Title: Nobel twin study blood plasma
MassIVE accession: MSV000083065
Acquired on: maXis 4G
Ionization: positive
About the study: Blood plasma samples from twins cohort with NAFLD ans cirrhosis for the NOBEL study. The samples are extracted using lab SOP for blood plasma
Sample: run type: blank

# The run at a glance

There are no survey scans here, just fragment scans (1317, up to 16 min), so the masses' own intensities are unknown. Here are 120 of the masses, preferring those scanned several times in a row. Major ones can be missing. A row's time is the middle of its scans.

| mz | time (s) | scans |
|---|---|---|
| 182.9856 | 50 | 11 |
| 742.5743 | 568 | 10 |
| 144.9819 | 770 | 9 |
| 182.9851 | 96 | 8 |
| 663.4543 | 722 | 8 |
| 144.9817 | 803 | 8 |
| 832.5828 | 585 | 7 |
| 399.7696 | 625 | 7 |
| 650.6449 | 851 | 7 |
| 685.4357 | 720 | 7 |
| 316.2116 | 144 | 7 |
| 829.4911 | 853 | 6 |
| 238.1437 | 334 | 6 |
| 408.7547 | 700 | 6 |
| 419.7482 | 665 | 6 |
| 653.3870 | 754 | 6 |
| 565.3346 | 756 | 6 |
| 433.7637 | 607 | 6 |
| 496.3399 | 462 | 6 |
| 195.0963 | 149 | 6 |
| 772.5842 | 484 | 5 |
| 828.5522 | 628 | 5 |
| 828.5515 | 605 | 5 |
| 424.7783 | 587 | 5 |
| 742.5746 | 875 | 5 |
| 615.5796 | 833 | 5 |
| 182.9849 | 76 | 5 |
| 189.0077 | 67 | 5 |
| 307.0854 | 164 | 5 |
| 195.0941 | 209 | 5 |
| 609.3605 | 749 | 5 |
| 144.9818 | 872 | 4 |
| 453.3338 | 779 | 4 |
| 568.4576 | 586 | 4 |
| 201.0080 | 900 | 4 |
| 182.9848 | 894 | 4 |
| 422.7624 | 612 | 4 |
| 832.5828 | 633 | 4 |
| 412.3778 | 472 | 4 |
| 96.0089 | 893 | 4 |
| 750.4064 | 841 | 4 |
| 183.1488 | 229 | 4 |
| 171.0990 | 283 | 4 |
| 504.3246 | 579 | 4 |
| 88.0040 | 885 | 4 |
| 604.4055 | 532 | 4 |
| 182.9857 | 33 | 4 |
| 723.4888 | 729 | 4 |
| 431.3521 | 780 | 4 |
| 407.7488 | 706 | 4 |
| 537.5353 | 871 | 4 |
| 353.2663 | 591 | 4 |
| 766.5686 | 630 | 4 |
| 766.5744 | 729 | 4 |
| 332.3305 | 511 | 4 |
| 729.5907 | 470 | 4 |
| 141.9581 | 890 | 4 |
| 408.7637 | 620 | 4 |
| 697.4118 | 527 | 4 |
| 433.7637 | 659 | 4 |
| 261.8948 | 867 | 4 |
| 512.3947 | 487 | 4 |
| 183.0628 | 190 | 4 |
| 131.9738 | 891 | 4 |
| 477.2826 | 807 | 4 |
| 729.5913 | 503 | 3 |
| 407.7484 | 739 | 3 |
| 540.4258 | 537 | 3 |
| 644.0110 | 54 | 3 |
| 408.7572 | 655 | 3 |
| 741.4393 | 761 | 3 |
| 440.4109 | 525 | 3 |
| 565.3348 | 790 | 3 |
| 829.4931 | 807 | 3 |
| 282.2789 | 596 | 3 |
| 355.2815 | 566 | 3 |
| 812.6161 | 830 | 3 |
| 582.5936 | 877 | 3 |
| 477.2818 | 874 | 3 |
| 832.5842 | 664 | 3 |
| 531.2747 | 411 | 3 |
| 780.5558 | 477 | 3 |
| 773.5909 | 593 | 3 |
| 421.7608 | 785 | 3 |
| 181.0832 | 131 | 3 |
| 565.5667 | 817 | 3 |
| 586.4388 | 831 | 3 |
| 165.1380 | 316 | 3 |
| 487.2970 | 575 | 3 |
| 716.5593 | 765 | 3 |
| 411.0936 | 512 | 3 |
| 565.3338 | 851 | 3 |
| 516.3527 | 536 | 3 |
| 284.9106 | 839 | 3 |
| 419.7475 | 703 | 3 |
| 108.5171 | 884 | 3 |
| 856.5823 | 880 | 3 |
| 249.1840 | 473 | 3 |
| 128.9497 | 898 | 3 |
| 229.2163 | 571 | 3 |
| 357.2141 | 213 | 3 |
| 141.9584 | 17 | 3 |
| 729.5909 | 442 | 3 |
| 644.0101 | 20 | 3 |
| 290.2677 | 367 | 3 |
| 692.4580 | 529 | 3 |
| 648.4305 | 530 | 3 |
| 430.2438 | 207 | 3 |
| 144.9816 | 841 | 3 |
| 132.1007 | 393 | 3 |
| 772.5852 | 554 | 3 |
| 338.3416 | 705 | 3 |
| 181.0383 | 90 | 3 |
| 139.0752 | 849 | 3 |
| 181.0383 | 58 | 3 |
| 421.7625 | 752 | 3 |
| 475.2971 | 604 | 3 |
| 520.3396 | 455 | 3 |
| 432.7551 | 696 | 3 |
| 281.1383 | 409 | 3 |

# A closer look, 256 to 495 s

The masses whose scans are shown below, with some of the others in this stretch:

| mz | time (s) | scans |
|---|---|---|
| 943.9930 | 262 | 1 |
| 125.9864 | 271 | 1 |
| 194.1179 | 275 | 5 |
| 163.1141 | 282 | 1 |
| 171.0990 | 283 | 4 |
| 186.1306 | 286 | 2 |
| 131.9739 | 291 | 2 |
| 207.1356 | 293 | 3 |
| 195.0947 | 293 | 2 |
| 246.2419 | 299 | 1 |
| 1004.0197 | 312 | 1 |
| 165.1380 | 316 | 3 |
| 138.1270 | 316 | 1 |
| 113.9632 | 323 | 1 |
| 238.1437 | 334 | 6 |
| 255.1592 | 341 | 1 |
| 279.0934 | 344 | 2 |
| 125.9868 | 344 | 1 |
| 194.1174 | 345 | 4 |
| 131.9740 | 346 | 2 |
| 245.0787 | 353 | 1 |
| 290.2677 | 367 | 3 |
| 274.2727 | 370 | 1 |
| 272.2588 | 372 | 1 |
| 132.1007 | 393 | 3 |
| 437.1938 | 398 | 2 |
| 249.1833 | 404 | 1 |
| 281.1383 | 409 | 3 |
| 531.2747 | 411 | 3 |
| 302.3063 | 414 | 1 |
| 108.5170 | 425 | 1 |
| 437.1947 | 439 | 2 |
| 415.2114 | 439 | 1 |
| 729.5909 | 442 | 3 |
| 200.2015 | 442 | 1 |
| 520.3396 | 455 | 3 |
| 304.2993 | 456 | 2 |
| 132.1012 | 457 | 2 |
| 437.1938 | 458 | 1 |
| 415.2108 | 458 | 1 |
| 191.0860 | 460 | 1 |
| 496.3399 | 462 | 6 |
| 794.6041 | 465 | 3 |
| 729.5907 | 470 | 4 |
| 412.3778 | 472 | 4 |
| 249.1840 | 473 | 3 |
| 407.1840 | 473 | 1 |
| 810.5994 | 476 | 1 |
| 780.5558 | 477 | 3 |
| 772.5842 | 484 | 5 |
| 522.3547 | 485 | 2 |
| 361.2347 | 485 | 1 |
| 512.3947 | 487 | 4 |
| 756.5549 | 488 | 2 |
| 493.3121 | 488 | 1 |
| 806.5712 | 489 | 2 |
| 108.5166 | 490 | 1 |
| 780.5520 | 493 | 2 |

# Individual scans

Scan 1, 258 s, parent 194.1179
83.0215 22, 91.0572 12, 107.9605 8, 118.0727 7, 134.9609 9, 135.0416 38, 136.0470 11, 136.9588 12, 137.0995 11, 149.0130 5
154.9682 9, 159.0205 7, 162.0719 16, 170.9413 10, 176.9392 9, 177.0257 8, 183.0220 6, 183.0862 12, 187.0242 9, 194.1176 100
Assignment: Best ion formula, uncertain: C11H16NO2+. Much of the strong signal is not assigned to this ion.

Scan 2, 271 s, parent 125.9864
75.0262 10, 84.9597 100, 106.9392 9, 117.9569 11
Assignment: Reads as inorganic or metal-containing ion.

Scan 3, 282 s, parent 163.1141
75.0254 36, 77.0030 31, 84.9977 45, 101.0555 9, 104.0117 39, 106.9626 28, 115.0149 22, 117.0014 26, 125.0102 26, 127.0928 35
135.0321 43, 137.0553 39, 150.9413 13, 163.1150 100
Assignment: Best ion formula, uncertain: C8H19OS+. This scan alone may not settle the call. Much of the strong signal is not assigned to this ion.

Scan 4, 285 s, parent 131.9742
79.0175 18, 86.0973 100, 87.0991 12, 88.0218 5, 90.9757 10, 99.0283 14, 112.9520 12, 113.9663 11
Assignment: Best ion formula, uncertain: C3H2NO3S+. Possibly formed in the source. Much of the strong signal is not assigned to this ion.

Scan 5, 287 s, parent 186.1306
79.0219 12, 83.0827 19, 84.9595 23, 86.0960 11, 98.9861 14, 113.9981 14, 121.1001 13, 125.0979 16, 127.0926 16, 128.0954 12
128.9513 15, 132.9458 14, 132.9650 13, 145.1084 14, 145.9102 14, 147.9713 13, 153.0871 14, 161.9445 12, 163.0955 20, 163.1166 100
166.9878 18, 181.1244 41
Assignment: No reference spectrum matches. Formula: undetermined.

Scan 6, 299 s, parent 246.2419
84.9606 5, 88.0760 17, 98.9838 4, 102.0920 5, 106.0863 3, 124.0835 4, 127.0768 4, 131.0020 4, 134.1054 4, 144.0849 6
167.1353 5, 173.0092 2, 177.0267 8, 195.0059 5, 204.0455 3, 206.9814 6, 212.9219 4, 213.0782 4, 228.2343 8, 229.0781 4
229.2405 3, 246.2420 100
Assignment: Best ion formula, uncertain: C14H32NO2+. This scan alone may not settle the call.

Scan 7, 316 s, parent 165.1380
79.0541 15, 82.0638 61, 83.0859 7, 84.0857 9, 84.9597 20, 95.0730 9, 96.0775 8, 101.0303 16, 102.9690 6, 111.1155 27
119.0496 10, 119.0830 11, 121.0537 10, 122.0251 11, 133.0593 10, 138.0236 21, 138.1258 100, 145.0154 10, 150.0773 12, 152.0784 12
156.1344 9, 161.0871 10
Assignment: Best ion formula, uncertain: C10H17N2+. This scan alone may not settle the call. Much of the strong signal is not assigned to this ion.

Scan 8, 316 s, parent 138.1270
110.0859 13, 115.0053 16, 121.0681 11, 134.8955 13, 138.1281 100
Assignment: Best ion formula, uncertain: C9H16N+. This scan alone may not settle the call.

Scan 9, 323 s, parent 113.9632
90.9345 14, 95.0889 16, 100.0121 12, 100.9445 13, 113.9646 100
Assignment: Reads as inorganic or metal-containing ion. This scan alone may not settle the call.

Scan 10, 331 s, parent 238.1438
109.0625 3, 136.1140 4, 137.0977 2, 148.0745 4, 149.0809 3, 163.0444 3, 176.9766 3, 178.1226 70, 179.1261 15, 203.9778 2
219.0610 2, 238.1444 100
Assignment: Best ion formula, uncertain: C13H20NO3+.
Peak assignments: 238.1444 C13H20NO3+ precursor | 178.1226 C11H16NO+ (C2H4O2 lost) | 148.0745 C9H10NO+ (C4H10O2 lost)

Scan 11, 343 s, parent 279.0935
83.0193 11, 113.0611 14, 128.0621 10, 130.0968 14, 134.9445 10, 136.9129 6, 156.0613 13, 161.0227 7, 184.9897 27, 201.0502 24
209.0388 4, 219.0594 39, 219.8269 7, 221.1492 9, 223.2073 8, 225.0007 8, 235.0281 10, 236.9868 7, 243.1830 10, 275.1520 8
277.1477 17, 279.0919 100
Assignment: Best ion formula, uncertain: C8H15N4O7+.

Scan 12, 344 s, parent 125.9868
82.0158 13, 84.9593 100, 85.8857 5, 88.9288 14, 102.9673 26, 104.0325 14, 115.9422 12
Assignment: Reads as inorganic or metal-containing ion.

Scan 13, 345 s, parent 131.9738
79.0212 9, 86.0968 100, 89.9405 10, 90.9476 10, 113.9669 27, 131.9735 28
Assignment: Probably not a sample metabolite as such: iron adduct ion, FeC2H6NO2+.

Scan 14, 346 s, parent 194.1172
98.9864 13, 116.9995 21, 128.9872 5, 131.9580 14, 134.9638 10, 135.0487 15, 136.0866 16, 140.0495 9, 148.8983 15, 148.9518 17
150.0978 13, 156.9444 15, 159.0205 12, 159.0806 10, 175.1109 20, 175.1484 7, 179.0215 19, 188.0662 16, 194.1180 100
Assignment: Best ion formula, uncertain: C11H16NO2+. This scan alone may not settle the call. Much of the strong signal is not assigned to this ion.

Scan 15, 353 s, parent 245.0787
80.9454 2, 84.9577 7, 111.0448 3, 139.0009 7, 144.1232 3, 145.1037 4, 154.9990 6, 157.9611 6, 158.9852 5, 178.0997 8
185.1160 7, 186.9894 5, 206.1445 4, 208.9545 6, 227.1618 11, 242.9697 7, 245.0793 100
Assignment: Best ion formula, uncertain: C12H14NaO4+. This scan alone may not settle the call.

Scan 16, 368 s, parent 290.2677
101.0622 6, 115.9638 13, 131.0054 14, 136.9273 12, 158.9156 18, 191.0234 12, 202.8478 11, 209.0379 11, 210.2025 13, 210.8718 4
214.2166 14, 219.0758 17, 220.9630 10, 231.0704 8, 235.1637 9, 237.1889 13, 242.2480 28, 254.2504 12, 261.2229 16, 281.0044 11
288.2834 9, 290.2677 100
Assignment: Best ion formula, uncertain: C16H36NO3+. This scan alone may not settle the call. Much of the strong signal is not assigned to this ion.

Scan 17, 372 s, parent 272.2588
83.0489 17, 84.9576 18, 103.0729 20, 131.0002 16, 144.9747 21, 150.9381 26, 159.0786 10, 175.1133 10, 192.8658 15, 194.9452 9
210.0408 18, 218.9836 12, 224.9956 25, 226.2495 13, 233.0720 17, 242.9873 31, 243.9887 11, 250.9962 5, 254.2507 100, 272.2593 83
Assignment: Best ion formula, uncertain: C16H34NO2+. Much of the strong signal is not assigned to this ion.

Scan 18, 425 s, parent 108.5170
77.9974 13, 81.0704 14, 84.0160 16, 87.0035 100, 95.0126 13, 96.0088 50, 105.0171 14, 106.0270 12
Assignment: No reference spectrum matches. Formula: undetermined.

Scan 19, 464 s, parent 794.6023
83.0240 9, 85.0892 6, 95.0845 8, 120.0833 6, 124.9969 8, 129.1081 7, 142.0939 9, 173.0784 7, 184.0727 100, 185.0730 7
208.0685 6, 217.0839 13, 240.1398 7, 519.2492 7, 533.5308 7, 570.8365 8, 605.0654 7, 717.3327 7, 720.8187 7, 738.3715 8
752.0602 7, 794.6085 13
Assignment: Level 3: PC O-38:5 | C46H84NO7P | [M+H]+.
Peak assignments: 794.6085 C46H85NO7P+ precursor | 217.0839 C6H18O6P+ | 95.0845 C7H11+

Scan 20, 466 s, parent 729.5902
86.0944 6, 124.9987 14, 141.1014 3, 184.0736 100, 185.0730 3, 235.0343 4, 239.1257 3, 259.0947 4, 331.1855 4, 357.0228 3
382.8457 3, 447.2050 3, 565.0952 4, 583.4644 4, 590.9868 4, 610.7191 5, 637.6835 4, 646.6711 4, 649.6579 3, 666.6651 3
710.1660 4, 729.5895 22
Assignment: Lipid: SM 36:2;O2 (C41H81N2O6P, [M+H]+).

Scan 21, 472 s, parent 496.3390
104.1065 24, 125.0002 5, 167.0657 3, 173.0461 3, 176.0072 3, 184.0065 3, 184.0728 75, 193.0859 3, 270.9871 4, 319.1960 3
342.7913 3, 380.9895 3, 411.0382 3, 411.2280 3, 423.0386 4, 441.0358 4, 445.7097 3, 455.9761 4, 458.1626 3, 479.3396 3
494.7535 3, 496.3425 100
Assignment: [M+H]+ of LPC 16:0, C24H50NO7P (rule-based lipid annotation). The spectrum gives chain length, not branching or attachment site.
Peak assignments: 496.3425 C24H51NO7P+ precursor | 125.0002 C2H6O4P+ | 104.1065 C5H14NO+

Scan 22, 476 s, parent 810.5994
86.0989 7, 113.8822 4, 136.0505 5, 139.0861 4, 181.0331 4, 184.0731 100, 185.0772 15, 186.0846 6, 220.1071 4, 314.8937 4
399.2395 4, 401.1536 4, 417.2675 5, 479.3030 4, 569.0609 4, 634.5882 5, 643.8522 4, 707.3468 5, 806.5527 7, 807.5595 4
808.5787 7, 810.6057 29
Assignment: [M+H]+ of PC 38:4, C46H84NO8P (rule-based lipid annotation).

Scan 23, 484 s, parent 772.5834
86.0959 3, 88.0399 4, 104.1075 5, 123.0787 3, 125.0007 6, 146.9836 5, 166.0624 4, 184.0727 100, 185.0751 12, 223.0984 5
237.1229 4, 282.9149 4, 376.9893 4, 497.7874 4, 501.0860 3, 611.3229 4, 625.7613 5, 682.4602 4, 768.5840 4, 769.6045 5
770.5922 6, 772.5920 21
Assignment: Likely formula C43H82NO8P ([M+H]+, ion C43H83NO8P+). Class: Glycerophospholipids.
Peak assignments: 772.5920 C43H83NO8P+ precursor | 146.9836 C4H4O4P+ | 104.1075 C5H14NO+

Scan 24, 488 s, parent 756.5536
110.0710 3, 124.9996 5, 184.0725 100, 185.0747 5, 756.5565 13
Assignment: PC 34:3, C42H78NO8P, [M+H]+; phosphatidylcholine by its class-specific fragments.
Peak assignments: 756.5565 C42H79NO8P+ precursor | 124.9996 C2H6O4P+

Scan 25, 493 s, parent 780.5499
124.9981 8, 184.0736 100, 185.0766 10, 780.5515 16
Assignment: phosphatidylcholine; PC 36:5; C44H78NO8P; [M+H]+.

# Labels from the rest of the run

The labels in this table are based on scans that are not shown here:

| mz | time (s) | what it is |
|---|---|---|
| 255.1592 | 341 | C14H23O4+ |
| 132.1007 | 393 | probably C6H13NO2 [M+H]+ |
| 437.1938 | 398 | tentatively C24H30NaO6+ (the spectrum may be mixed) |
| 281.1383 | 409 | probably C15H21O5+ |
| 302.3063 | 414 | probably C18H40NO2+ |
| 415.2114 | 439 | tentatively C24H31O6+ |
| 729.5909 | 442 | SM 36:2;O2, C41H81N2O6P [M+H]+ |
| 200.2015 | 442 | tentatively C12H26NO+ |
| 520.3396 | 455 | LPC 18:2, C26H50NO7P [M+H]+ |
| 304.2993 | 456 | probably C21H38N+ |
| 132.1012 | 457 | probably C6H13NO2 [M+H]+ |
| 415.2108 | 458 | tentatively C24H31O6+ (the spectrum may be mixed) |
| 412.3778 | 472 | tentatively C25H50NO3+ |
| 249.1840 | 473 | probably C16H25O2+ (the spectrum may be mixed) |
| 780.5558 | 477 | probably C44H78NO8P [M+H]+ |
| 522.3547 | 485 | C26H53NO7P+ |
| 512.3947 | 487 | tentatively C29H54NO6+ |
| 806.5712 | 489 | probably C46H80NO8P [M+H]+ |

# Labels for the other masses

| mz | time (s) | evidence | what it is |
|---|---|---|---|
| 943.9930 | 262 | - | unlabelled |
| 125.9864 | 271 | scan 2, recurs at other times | probably an inorganic or metal-containing ion (perhaps background, or a peak's tail) |
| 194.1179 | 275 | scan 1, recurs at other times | tentatively C11H16NO2+ (the spectrum may be mixed) (perhaps background, or a peak's tail) |
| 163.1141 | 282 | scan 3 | tentatively C8H19OS+ (the spectrum may be mixed) |
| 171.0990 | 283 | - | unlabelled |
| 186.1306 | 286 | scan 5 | unlabelled |
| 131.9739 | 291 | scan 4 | tentatively C3H2NO3S+ (the spectrum may be mixed) |
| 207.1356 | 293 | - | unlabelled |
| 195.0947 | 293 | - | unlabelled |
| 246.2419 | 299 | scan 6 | tentatively C14H32NO2+ |
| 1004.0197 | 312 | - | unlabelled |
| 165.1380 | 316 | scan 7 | tentatively C10H17N2+ (the spectrum may be mixed) |
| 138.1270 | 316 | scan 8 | tentatively C9H16N+ |
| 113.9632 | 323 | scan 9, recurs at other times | probably an inorganic or metal-containing ion (perhaps background, or a peak's tail) |
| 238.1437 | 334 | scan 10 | tentatively C13H20NO3+ |
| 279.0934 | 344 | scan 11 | tentatively C8H15N4O7+ |
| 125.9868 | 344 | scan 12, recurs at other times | probably an inorganic or metal-containing ion (perhaps background, or a peak's tail) |
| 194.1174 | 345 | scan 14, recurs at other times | tentatively C11H16NO2+ (the spectrum may be mixed) (perhaps background, or a peak's tail) |
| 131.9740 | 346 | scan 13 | probably an iron adduct ion |
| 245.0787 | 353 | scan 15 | tentatively C12H14NaO4+ |
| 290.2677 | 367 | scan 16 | tentatively C16H36NO3+ (the spectrum may be mixed) |
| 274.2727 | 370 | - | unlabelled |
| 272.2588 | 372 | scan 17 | tentatively C16H34NO2+ (the spectrum may be mixed) |
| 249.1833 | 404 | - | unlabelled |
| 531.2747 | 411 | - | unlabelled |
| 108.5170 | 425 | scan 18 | unlabelled |
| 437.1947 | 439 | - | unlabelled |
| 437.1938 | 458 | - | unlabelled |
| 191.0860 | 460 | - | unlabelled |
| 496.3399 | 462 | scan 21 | LPC 16:0, C24H50NO7P [M+H]+ |
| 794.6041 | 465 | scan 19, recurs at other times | PC O-38:5, C46H84NO7P [M+H]+ (perhaps background, or a peak's tail) |
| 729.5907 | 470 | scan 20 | SM 36:2;O2, C41H81N2O6P [M+H]+ |
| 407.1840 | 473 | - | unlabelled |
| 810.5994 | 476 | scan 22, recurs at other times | PC 38:4, C46H84NO8P [M+H]+ (perhaps background, or a peak's tail) |
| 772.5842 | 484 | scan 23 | probably C43H82NO8P [M+H]+ |
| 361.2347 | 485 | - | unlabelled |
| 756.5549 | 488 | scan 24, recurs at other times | PC 34:3, C42H78NO8P [M+H]+ (perhaps background, or a peak's tail) |
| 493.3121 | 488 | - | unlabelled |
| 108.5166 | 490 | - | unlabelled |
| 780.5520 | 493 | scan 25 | PC 36:5, C44H78NO8P [M+H]+ |